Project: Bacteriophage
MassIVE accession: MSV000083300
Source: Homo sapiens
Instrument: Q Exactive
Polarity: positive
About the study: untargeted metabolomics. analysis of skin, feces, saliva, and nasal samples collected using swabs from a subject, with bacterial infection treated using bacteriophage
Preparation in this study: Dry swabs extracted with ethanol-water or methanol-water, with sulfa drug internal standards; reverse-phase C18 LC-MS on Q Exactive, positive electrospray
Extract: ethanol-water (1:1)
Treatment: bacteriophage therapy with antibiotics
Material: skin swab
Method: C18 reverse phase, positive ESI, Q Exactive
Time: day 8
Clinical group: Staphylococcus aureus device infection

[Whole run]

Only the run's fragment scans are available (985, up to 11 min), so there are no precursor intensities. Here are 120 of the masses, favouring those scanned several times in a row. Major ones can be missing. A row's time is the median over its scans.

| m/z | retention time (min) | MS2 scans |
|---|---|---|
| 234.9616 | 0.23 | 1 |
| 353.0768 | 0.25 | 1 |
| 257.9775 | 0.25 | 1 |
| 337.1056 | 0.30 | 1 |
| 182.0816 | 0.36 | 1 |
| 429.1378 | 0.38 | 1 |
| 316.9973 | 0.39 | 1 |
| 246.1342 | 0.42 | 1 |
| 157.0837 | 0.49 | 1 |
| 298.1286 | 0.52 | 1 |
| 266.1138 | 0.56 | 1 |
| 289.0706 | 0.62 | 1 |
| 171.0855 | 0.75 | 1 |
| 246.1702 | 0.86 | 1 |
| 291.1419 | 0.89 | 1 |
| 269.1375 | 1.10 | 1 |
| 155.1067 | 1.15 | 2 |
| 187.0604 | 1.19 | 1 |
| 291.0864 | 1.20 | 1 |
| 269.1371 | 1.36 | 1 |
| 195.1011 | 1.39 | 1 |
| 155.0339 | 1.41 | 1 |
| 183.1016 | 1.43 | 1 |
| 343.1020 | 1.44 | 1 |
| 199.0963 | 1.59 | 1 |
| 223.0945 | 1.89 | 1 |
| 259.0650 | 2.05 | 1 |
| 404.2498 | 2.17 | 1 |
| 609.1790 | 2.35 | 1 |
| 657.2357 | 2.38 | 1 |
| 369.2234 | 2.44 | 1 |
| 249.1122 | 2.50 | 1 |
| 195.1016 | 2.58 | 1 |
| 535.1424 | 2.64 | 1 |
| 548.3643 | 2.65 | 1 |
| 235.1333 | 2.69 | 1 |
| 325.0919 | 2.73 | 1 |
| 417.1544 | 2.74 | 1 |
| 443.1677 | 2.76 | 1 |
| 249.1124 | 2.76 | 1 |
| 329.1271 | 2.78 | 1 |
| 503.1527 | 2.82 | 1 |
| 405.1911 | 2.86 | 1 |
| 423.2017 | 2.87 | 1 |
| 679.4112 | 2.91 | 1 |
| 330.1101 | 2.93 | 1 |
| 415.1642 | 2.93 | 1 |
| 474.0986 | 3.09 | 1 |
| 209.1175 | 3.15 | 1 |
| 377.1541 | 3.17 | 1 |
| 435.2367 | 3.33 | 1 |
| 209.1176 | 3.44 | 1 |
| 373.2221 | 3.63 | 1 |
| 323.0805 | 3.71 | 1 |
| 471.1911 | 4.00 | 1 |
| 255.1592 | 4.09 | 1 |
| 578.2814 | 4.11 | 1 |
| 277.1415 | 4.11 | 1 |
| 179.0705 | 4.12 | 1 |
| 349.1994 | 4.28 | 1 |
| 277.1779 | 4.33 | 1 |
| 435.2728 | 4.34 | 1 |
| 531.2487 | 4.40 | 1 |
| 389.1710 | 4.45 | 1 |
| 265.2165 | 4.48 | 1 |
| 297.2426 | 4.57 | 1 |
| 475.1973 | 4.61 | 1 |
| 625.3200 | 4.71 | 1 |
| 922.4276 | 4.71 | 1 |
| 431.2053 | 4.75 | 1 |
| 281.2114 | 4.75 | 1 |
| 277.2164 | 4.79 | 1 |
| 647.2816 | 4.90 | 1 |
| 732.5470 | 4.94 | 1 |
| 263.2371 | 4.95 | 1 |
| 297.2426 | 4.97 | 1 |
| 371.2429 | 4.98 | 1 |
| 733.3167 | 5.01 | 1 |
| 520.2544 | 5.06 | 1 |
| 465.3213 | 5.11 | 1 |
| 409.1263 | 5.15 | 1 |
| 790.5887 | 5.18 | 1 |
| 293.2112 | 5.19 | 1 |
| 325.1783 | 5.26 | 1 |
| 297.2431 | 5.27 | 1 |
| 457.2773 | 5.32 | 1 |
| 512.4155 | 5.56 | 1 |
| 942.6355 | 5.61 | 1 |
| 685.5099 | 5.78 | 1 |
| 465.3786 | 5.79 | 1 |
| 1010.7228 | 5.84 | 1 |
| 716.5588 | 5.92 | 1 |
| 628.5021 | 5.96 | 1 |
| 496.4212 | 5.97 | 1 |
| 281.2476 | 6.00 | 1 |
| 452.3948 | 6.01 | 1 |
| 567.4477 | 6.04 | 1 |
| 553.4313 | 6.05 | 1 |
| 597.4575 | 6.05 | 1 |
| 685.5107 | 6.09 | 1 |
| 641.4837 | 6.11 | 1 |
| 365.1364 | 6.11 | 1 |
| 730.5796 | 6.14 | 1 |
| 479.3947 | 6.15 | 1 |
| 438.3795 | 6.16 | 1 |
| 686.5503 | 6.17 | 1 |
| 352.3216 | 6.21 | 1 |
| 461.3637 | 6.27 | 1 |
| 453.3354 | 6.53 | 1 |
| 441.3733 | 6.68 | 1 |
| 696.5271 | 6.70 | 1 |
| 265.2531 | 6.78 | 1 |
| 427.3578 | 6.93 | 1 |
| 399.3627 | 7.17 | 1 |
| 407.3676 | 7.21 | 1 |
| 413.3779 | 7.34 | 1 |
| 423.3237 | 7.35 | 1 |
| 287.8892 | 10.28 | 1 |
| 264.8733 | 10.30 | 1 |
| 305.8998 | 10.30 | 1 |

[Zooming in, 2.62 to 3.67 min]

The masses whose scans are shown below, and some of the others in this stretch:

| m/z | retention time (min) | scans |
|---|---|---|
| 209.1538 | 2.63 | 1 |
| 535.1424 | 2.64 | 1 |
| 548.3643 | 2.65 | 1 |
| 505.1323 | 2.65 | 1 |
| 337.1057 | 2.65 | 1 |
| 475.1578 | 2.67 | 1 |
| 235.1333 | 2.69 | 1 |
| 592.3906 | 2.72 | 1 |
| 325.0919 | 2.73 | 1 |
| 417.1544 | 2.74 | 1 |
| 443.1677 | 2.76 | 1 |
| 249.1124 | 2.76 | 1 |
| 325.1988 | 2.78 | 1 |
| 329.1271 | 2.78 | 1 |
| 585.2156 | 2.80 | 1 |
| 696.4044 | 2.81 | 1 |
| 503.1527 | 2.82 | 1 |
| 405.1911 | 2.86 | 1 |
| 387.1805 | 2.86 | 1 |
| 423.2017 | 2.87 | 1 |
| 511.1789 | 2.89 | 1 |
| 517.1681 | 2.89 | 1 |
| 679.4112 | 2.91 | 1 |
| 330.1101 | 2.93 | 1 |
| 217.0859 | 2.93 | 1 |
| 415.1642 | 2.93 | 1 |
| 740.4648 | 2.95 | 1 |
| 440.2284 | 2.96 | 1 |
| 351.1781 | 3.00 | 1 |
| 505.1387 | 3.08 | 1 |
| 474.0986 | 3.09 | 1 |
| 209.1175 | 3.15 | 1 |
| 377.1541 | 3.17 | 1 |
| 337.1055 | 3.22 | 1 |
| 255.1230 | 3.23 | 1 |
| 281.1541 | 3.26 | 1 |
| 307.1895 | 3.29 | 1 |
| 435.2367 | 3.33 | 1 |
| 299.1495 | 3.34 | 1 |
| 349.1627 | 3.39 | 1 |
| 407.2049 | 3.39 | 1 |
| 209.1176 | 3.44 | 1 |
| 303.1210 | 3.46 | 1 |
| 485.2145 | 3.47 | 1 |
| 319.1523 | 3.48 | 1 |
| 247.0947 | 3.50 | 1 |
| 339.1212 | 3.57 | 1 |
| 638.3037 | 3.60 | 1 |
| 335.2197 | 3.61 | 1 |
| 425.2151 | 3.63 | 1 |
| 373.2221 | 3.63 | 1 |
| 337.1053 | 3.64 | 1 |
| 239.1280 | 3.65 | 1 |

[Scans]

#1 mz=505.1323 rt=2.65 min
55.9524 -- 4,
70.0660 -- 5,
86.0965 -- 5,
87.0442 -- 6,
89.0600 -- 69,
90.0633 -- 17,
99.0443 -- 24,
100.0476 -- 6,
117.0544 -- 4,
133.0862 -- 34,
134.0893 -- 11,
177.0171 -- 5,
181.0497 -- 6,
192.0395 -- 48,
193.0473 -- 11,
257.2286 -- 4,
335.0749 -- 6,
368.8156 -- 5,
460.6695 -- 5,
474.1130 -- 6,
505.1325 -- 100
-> [M+Na]+ of C22H26O12; a weak lead is COc1cc(C(=O)OCC2OC(Oc3cc(OC)c(O)c(OC)c3)C(O)C(O)C2O)ccc1O or something close to it. (p = 0.51). Likely class: Tannins.
Peaks: m/z 87.0442 C4H7O2+; m/z 89.0600 C4H9O2+; m/z 99.0443 C5H7O2+; m/z 117.0544 C5H9O3+; m/z 133.0862 C6H13O3+; m/z 177.0171 C7H6NaO4+; m/z 181.0497 C9H9O4+; m/z 192.0395 C8H9NaO4+•; m/z 193.0473 C8H10NaO4+; m/z 335.0749 C14H16NaO8+; m/z 505.1325 C22H26NaO12+ precursor

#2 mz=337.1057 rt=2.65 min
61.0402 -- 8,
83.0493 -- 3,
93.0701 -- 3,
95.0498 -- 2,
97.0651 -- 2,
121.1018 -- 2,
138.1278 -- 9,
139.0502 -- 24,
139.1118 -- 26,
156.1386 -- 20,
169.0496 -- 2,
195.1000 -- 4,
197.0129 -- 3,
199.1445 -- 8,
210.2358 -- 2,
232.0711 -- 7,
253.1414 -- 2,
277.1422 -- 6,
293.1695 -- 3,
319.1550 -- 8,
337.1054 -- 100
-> By mass alone: 156.1386 C9H18NO+, 139.1118 C9H15O+, 139.0502 C6H7N2O2+, 138.1278 C9H16N+, 121.1018 C9H13+, 97.0651 C6H9O+, 95.0498 C6H7O+, 93.0701 C7H9+, 83.0493 C5H7O+. Formula: undetermined. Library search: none.

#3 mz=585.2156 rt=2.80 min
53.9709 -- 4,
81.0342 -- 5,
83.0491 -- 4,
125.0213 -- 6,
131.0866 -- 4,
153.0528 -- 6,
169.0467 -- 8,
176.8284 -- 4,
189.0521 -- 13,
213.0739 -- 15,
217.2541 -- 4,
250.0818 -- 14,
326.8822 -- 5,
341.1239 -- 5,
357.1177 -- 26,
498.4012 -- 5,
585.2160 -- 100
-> Ion C25H38NaO14+, likely [M+Na]+ of C25H38O14; structure open. (p = 0.94).
Peaks: m/z 81.0342 C5H5O+; m/z 83.0491 C5H7O+; m/z 125.0213 C4H6NaO3+; m/z 131.0866 C10H11+; m/z 153.0528 C6H10NaO3+; m/z 169.0467 C6H10NaO4+; m/z 189.0521 C9H10NaO3+; m/z 213.0739 C8H14NaO5+; m/z 250.0818 C11H15NaO5+•; m/z 341.1239 C16H21O8+; m/z 357.1177 C16H21O9+; m/z 585.2160 C25H38NaO14+ precursor
Chance of each structure for C25H38O14 [M+Na]+: CCOC(=O)CC(C)(O)CC(=O)OCC1OC(Oc2c(OC)cc(CC(O)CO)cc2OC)C(O)C(O)C1O (in silico) (18%); other (82%)

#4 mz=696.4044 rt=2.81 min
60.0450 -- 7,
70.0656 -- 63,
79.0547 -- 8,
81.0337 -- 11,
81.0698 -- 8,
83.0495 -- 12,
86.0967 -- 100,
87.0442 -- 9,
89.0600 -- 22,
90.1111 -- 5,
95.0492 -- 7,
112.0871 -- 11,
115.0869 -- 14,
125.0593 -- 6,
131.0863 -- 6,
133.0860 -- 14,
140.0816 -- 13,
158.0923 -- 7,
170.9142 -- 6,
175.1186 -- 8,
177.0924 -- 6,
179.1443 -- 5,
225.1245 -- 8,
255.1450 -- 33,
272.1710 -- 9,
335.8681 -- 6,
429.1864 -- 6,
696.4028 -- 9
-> Ion C31H54N9O9+, likely [M+H]+ of C31H53N9O9; structure open. (p = 0.95). Likely class: Polypeptides.
Peaks: m/z 60.0450 C2H6NO+; m/z 70.0656 C4H8N+; m/z 79.0547 C6H7+; m/z 81.0337 C5H5O+; m/z 81.0698 C6H9+; m/z 83.0495 C5H7O+; m/z 86.0967 C5H12N+; m/z 87.0442 C4H7O2+; m/z 95.0492 C6H7O+; m/z 112.0871 C5H10N3+; m/z 115.0869 C5H11N2O+; m/z 125.0593 C7H9O2+; m/z 131.0863 C10H11+; m/z 140.0816 C6H10N3O+; m/z 158.0923 C6H12N3O2+; m/z 175.1186 C6H15N4O2+; m/z 179.1443 C12H19O+; m/z 225.1245 C11H17N2O3+; m/z 696.4028 C31H54N9O9+ precursor

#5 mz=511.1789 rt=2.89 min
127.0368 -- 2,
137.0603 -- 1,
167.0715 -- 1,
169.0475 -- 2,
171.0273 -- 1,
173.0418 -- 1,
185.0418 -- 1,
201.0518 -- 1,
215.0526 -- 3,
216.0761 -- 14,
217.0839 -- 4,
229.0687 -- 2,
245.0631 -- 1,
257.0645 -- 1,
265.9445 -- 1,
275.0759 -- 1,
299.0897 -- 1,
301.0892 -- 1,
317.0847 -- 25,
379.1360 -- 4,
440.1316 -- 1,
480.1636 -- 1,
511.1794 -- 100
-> Ion C22H32NaO12+, likely [M+Na]+ of C22H32O12; structure open. (p = 0.93).
Peaks: m/z 127.0368 C4H8NaO3+; m/z 169.0475 C6H10NaO4+; m/z 173.0418 C5H10NaO5+; m/z 185.0418 C6H10NaO5+; m/z 201.0518 C10H10NaO3+; m/z 215.0526 C7H12NaO6+; m/z 216.0761 C11H13NaO3+•; m/z 217.0839 C11H14NaO3+; m/z 229.0687 C8H14NaO6+; m/z 299.0897 C15H16NaO5+; m/z 301.0892 C11H18NaO8+; m/z 317.0847 C11H18NaO9+; m/z 379.1360 C17H24NaO8+; m/z 511.1794 C22H32NaO12+ precursor
Chance of each structure for C22H32O12 [M+Na]+: C=CCc1cc(OC)c(OC2OC(COC3OCC(O)(CO)C3O)C(O)C(O)C2O)c(OC)c1 (in silico) (6%); CC=Cc1cc(OC)c(OC2OC(COC3OCC(O)C(O)C3O)C(O)C(O)C2O)c(OC)c1 (4%); other (90%)

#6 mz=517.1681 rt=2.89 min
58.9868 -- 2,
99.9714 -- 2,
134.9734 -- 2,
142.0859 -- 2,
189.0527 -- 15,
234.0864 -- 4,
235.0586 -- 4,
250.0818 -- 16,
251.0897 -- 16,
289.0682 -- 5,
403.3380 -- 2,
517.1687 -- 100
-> Ion C24H30NaO11+, likely [M+Na]+ of C24H30O11; structure open. (p = 0.95).
Peaks: m/z 189.0527 C9H10NaO3+; m/z 234.0864 C11H15NaO4+•; m/z 235.0586 C10H12NaO5+; m/z 250.0818 C11H15NaO5+•; m/z 251.0897 C11H16NaO5+; m/z 289.0682 C13H14NaO6+; m/z 517.1687 C24H30NaO11+ precursor
Chance of each structure for C24H30O11 [M+Na]+: COc1cc(CC(O)CO)cc(OC)c1OC1OC(COC(=O)c2ccccc2)C(O)C(O)C1O (in silico) (13%); other (87%)

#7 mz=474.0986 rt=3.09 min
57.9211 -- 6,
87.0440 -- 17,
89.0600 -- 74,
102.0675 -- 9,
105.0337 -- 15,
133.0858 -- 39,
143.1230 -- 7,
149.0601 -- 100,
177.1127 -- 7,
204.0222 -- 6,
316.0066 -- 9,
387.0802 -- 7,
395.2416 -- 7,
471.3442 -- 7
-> By mass alone: 133.0858 C6H13O3+, 89.0600 C4H9O2+, 87.0440 C4H7O2+. Formula: undetermined. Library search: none.

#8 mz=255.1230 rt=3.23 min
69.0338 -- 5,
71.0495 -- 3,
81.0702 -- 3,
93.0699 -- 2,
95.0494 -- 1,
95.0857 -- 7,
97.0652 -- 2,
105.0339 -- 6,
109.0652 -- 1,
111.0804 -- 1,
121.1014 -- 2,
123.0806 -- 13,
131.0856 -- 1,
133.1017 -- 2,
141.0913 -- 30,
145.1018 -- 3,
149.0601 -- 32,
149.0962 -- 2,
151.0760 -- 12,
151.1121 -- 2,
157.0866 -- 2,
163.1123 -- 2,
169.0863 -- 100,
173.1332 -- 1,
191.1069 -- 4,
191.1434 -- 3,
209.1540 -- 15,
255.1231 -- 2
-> Ion C13H19O5+, likely [M+H]+ of C13H18O5; structure open. (p = 0.86).
Peaks: m/z 69.0338 C4H5O+; m/z 95.0857 C7H11+; m/z 105.0339 C7H5O+; m/z 123.0806 C8H11O+; m/z 141.0913 C8H13O2+; m/z 149.0601 C9H9O2+; m/z 151.0760 C9H11O2+; m/z 169.0863 C9H13O3+ loss of C4H6O2; m/z 255.1231 C13H19O5+ precursor

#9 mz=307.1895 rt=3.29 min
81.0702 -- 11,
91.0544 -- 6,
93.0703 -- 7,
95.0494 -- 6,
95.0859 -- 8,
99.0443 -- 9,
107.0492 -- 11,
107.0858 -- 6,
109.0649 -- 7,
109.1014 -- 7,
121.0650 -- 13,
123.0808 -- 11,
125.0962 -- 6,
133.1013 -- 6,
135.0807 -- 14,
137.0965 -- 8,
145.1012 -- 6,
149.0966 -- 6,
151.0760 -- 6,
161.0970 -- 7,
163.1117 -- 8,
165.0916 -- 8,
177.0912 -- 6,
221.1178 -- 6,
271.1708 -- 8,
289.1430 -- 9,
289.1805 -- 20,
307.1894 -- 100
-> Ion formula probably C18H27O4+. This scan alone may not settle the call. (p = 0.73).
Peaks: m/z 81.0702 C6H9+; m/z 91.0544 C7H7+; m/z 93.0703 C7H9+; m/z 95.0494 C6H7O+; m/z 95.0859 C7H11+; m/z 99.0443 C5H7O2+; m/z 107.0492 C7H7O+; m/z 107.0858 C8H11+; m/z 109.0649 C7H9O+; m/z 109.1014 C8H13+; m/z 121.0650 C8H9O+; m/z 123.0808 C8H11O+; m/z 125.0962 C8H13O+; m/z 133.1013 C10H13+; m/z 135.0807 C9H11O+; m/z 137.0965 C9H13O+; m/z 145.1012 C11H13+; m/z 149.0966 C10H13O+; m/z 151.0760 C9H11O2+; m/z 161.0970 C11H13O+; m/z 163.1117 C11H15O+; m/z 165.0916 C10H13O2+; m/z 177.0912 C11H13O2+; m/z 221.1178 C13H17O3+ loss of C5H10O; m/z 271.1708 C18H23O2+ loss of 2 H2O; m/z 289.1805 C18H25O3+ loss of H2O; m/z 307.1894 C18H27O4+ precursor

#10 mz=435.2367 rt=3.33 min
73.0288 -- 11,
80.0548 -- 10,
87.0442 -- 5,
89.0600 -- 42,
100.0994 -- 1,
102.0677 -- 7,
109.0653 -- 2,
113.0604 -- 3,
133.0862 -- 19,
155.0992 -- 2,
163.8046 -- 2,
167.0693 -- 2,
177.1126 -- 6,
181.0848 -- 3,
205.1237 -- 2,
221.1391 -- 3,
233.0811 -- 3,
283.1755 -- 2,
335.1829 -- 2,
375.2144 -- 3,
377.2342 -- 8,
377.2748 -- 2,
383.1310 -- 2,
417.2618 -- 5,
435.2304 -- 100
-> By mass alone: 133.0862 C6H13O3+, 113.0604 C6H9O2+, 89.0600 C4H9O2+, 87.0442 C4H7O2+, 73.0288 C3H5O2+. Ranked ion formulas (unconfirmed): C22H36NaO7+ 0.09. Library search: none.

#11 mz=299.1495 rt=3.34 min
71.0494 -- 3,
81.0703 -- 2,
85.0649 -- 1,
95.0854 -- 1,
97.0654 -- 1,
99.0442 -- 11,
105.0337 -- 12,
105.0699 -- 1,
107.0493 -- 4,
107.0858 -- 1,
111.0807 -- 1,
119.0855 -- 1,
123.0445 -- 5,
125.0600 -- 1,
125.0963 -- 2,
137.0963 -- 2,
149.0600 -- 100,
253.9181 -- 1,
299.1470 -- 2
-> [M+H]+ of C15H22O6; best candidate, uncertain: 2-[2-[2-(2-hydroxyethoxy)ethoxy]ethoxy]ethyl benzoate, O=C(OCCOCCOCCOCCO)c1ccccc1. (p = 0.65).
Peaks: m/z 99.0442 C5H7O2+; m/z 105.0337 C7H5O+; m/z 107.0493 C7H7O+; m/z 123.0445 C7H7O2+; m/z 149.0600 C9H9O2+; m/z 299.1470 C15H23O6+ precursor
Chance of each structure for C15H22O6 [M+H]+: 2-[2-[2-(2-hydroxyethoxy)ethoxy]ethoxy]ethyl benzoate, O=C(OCCOCCOCCOCCO)c1ccccc1 (65%); other (35%)

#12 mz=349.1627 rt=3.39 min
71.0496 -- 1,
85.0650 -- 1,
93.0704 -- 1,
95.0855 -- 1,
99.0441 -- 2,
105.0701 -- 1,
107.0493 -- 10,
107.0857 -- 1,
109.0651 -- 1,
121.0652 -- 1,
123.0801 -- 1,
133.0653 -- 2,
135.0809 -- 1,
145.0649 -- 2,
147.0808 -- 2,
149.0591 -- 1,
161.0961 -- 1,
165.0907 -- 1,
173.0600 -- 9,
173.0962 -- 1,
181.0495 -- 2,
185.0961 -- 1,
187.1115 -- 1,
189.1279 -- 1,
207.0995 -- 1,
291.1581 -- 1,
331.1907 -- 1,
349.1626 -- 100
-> Ion formula probably C17H26NaO6+. Another ion of the same compound would help confirm this. (p = 0.88).
Peaks: m/z 71.0496 C4H7O+; m/z 85.0650 C5H9O+; m/z 93.0704 C7H9+; m/z 95.0855 C7H11+; m/z 99.0441 C5H7O2+; m/z 105.0701 C8H9+; m/z 107.0493 C7H7O+; m/z 107.0857 C8H11+; m/z 109.0651 C7H9O+; m/z 121.0652 C8H9O+; m/z 123.0801 C8H11O+; m/z 133.0653 C9H9O+; m/z 135.0809 C9H11O+; m/z 145.0649 C10H9O+; m/z 147.0808 C10H11O+; m/z 149.0591 C9H9O2+; m/z 161.0961 C11H13O+; m/z 165.0907 C10H13O2+; m/z 173.0600 C11H9O2+; m/z 173.0962 C12H13O+; m/z 181.0495 C9H9O4+; m/z 185.0961 C13H13O+; m/z 187.1115 C13H15O+; m/z 189.1279 C13H17O+; m/z 207.0995 C10H16NaO3+; m/z 291.1581 C15H24NaO4+ loss of C2H2O2; m/z 349.1626 C17H26NaO6+ precursor

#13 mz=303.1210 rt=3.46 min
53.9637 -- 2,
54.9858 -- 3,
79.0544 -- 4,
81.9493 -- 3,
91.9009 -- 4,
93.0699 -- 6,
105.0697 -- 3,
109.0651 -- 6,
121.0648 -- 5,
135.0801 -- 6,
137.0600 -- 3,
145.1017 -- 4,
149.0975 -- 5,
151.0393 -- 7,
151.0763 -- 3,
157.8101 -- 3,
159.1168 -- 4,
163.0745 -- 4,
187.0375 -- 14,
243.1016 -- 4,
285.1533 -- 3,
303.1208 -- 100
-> Ion formula probably C15H20NaO5+. (p = 0.85).
Peaks: m/z 79.0544 C6H7+; m/z 93.0699 C7H9+; m/z 105.0697 C8H9+; m/z 109.0651 C7H9O+; m/z 121.0648 C8H9O+; m/z 135.0801 C9H11O+; m/z 137.0600 C8H9O2+; m/z 145.1017 C11H13+; m/z 151.0393 C8H7O3+; m/z 151.0763 C9H11O2+; m/z 159.1168 C12H15+; m/z 187.0375 C9H8NaO3+; m/z 243.1016 C15H15O3+; m/z 303.1208 C15H20NaO5+ precursor

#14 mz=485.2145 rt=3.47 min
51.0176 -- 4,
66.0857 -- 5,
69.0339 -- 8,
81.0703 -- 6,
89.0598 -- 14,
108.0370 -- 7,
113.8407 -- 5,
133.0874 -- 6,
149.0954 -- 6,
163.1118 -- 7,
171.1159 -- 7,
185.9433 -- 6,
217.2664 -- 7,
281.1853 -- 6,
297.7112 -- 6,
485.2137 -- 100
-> Ion formula probably C25H34NaO8+.

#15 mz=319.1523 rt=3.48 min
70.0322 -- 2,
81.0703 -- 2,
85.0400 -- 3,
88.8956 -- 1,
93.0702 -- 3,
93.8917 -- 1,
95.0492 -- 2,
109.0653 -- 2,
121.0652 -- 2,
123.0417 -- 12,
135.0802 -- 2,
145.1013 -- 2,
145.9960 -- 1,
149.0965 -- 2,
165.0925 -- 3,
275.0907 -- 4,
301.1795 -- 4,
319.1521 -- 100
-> Ion formula probably C16H24NaO5+. (p = 0.55).
Peaks: m/z 81.0703 C6H9+; m/z 93.0702 C7H9+; m/z 95.0492 C6H7O+; m/z 109.0653 C7H9O+; m/z 121.0652 C8H9O+; m/z 123.0417 C5H8NaO2+; m/z 135.0802 C9H11O+; m/z 145.1013 C11H13+; m/z 149.0965 C10H13O+; m/z 319.1521 C16H24NaO5+ precursor
Chance of each structure for C16H24O5 [M+Na]+: nonyl 3,4,5-trihydroxybenzoate, CCCCCCCCCOC(=O)c1cc(O)c(O)c(O)c1 (10%); other (90%)

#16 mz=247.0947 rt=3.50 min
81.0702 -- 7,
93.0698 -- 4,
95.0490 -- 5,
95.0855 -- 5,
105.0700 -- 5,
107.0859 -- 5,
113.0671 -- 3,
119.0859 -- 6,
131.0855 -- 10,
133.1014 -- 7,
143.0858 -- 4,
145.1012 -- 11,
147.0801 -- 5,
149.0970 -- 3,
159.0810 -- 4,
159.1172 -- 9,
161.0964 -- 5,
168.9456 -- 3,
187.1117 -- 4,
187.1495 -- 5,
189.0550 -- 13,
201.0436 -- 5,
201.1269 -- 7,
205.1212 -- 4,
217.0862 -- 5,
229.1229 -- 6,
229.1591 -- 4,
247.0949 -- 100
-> By mass alone: 145.1012 C11H13+, 133.1014 C10H13+, 131.0855 C10H11+, 119.0859 C9H11+, 107.0859 C8H11+, 105.0700 C8H9+, 95.0855 C7H11+, 95.0490 C6H7O+, 93.0698 C7H9+, 81.0702 C6H9+. Formula: undetermined. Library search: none.

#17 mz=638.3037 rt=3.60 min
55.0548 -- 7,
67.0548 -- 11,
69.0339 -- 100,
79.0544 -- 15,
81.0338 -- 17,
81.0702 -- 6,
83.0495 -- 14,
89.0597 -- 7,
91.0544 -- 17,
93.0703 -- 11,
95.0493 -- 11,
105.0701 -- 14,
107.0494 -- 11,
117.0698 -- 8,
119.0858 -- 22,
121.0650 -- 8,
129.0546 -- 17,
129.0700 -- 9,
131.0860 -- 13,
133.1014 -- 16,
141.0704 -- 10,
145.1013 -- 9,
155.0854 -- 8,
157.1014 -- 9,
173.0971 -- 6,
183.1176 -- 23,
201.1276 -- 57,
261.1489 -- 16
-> Ion formula probably C28H48NO15+. (p = 0.56).
Peaks: m/z 55.0548 C4H7+; m/z 67.0548 C5H7+; m/z 69.0339 C4H5O+; m/z 79.0544 C6H7+; m/z 81.0338 C5H5O+; m/z 81.0702 C6H9+; m/z 83.0495 C5H7O+; m/z 89.0597 C4H9O2+; m/z 91.0544 C7H7+; m/z 93.0703 C7H9+; m/z 95.0493 C6H7O+; m/z 105.0701 C8H9+; m/z 107.0494 C7H7O+; m/z 117.0698 C9H9+; m/z 119.0858 C9H11+; m/z 121.0650 C8H9O+; m/z 129.0546 C6H9O3+; m/z 129.0700 C10H9+; m/z 131.0860 C10H11+; m/z 133.1014 C10H13+; m/z 141.0704 C11H9+; m/z 145.1013 C11H13+; m/z 155.0854 C12H11+; m/z 157.1014 C12H13+; m/z 173.0971 C12H13O+; m/z 183.1176 C14H15+; m/z 201.1276 C14H17O+; m/z 261.1489 C16H21O3+

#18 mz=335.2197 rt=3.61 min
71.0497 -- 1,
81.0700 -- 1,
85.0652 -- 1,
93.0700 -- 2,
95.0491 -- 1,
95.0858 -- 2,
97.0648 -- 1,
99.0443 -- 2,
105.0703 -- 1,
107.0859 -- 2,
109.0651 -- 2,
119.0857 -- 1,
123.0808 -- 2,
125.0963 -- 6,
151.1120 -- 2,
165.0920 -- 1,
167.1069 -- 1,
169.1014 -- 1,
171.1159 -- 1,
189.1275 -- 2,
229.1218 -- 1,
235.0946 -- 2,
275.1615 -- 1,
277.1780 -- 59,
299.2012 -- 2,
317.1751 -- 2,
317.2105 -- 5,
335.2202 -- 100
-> Ion C18H32NaO4+, likely [M+Na]+ of C18H32O4; structure open. This scan alone may not settle the call. (p = 0.91).
Peaks: m/z 125.0963 C8H13O+; m/z 277.1780 C15H26NaO3+ loss of C3H6O; m/z 335.2202 C18H32NaO4+ precursor

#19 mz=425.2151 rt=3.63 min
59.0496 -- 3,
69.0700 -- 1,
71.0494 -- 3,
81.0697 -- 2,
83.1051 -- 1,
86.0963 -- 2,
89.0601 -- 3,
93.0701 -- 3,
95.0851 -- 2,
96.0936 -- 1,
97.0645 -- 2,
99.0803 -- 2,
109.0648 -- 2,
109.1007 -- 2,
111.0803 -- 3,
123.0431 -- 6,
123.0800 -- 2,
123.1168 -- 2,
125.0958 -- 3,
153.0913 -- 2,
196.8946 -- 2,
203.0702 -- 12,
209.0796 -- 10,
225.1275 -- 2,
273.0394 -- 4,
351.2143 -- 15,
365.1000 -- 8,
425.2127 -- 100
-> Mass differences fit C2H2O3 to 351.2143. By mass alone: 123.1168 C9H15+, 111.0803 C7H11O+, 109.0648 C7H9O+, 99.0803 C6H11O+, 93.0701 C7H9+, 89.0601 C4H9O2+, 86.0963 C5H12N+, 81.0697 C6H9+, 71.0494 C4H7O+, 69.0700 C5H9+, 59.0496 C3H7O+. Formula: undetermined. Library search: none.

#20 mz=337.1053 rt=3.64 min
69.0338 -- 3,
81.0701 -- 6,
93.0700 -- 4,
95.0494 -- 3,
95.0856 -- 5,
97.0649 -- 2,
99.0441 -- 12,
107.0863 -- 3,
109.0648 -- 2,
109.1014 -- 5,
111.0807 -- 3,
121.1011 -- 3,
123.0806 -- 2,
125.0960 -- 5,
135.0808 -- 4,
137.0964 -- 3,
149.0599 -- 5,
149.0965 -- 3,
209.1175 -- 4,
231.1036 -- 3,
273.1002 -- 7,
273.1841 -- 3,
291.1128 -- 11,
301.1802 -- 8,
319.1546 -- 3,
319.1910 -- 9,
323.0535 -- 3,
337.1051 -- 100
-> By mass alone: 149.0965 C10H13O+, 137.0964 C9H13O+, 135.0808 C9H11O+, 125.0960 C8H13O+, 123.0806 C8H11O+, 121.1011 C9H13+, 111.0807 C7H11O+, 109.1014 C8H13+, 109.0648 C7H9O+, 107.0863 C8H11+, 99.0441 C5H7O2+, 97.0649 C6H9O+, 95.0856 C7H11+, 95.0494 C6H7O+, 93.0700 C7H9+, 81.0701 C6H9+, 69.0338 C4H5O+. Formula: undetermined. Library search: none.

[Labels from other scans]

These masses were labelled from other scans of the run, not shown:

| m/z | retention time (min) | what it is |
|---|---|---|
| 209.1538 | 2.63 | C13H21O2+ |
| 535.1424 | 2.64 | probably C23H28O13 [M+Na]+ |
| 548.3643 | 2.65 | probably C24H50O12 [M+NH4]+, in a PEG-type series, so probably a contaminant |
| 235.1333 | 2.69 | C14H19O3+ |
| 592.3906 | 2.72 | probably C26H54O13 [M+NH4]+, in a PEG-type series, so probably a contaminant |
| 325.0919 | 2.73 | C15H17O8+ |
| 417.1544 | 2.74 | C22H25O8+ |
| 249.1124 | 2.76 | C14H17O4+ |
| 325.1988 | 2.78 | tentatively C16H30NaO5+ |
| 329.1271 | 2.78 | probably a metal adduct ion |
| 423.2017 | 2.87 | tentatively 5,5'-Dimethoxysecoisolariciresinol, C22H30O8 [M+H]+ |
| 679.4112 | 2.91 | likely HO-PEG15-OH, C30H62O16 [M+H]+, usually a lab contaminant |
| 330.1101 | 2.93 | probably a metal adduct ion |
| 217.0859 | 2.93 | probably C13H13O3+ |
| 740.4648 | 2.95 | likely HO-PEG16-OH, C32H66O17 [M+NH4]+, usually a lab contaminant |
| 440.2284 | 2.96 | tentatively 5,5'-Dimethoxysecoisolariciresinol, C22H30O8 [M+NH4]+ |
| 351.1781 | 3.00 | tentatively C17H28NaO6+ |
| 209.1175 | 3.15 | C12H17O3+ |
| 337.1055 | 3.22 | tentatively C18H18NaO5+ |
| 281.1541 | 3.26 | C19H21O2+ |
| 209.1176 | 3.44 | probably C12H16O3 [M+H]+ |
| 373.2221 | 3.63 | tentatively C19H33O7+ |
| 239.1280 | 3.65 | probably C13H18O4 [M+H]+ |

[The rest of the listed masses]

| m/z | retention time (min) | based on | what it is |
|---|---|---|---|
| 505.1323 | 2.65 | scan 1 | tentatively COc1cc(C(=O)OCC2OC(Oc3cc(OC)c(O)c(OC)c3)C(O)C(O)C2O)ccc1O or an isomer, C22H26O12 [M+Na]+ |
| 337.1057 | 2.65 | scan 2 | no label |
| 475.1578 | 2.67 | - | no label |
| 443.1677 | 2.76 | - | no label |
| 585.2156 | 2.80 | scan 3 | probably C25H38O14 [M+Na]+ |
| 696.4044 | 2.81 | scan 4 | probably C31H53N9O9 [M+H]+ |
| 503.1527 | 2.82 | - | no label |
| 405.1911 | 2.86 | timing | probably [M+H-H2O]+ of the molecule that gives 423.2017 (tentatively 5,5'-Dimethoxysecoisolariciresinol) |
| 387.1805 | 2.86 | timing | probably [M+H-2H2O]+ of the molecule that gives 423.2017 (tentatively 5,5'-Dimethoxysecoisolariciresinol) |
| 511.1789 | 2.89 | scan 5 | probably C22H32O12 [M+Na]+ |
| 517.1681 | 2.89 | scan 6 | probably C24H30O11 [M+Na]+ |
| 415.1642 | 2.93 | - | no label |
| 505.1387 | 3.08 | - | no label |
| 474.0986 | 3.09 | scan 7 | no label |
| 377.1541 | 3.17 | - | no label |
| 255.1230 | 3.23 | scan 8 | probably C13H18O5 [M+H]+ |
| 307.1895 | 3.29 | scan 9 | tentatively C18H27O4+ |
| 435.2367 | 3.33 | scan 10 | no label |
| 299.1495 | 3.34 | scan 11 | tentatively 2-[2-[2-(2-hydroxyethoxy)ethoxy]ethoxy]ethyl benzoate, C15H22O6 [M+H]+, usually a lab contaminant |
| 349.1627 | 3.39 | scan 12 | tentatively C17H26NaO6+ |
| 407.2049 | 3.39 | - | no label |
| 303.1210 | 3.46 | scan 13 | tentatively C15H20NaO5+ |
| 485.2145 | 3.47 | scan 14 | tentatively C25H34NaO8+ |
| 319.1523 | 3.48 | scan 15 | tentatively C16H24NaO5+ |
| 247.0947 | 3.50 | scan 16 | no label |
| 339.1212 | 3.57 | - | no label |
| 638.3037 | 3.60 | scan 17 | tentatively C28H48NO15+ |
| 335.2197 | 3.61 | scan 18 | probably C18H32O4 [M+Na]+ |
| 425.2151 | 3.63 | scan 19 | no label |
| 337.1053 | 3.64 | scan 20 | no label |

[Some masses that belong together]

- At 2.87 min, 3 masses probably come from one molecule, tentatively 5,5'-Dimethoxysecoisolariciresinol (C22H30O8): 423.2017 [M+H]+, 405.1911 [M+H-H2O]+ and 387.1805 [M+H-2H2O]+.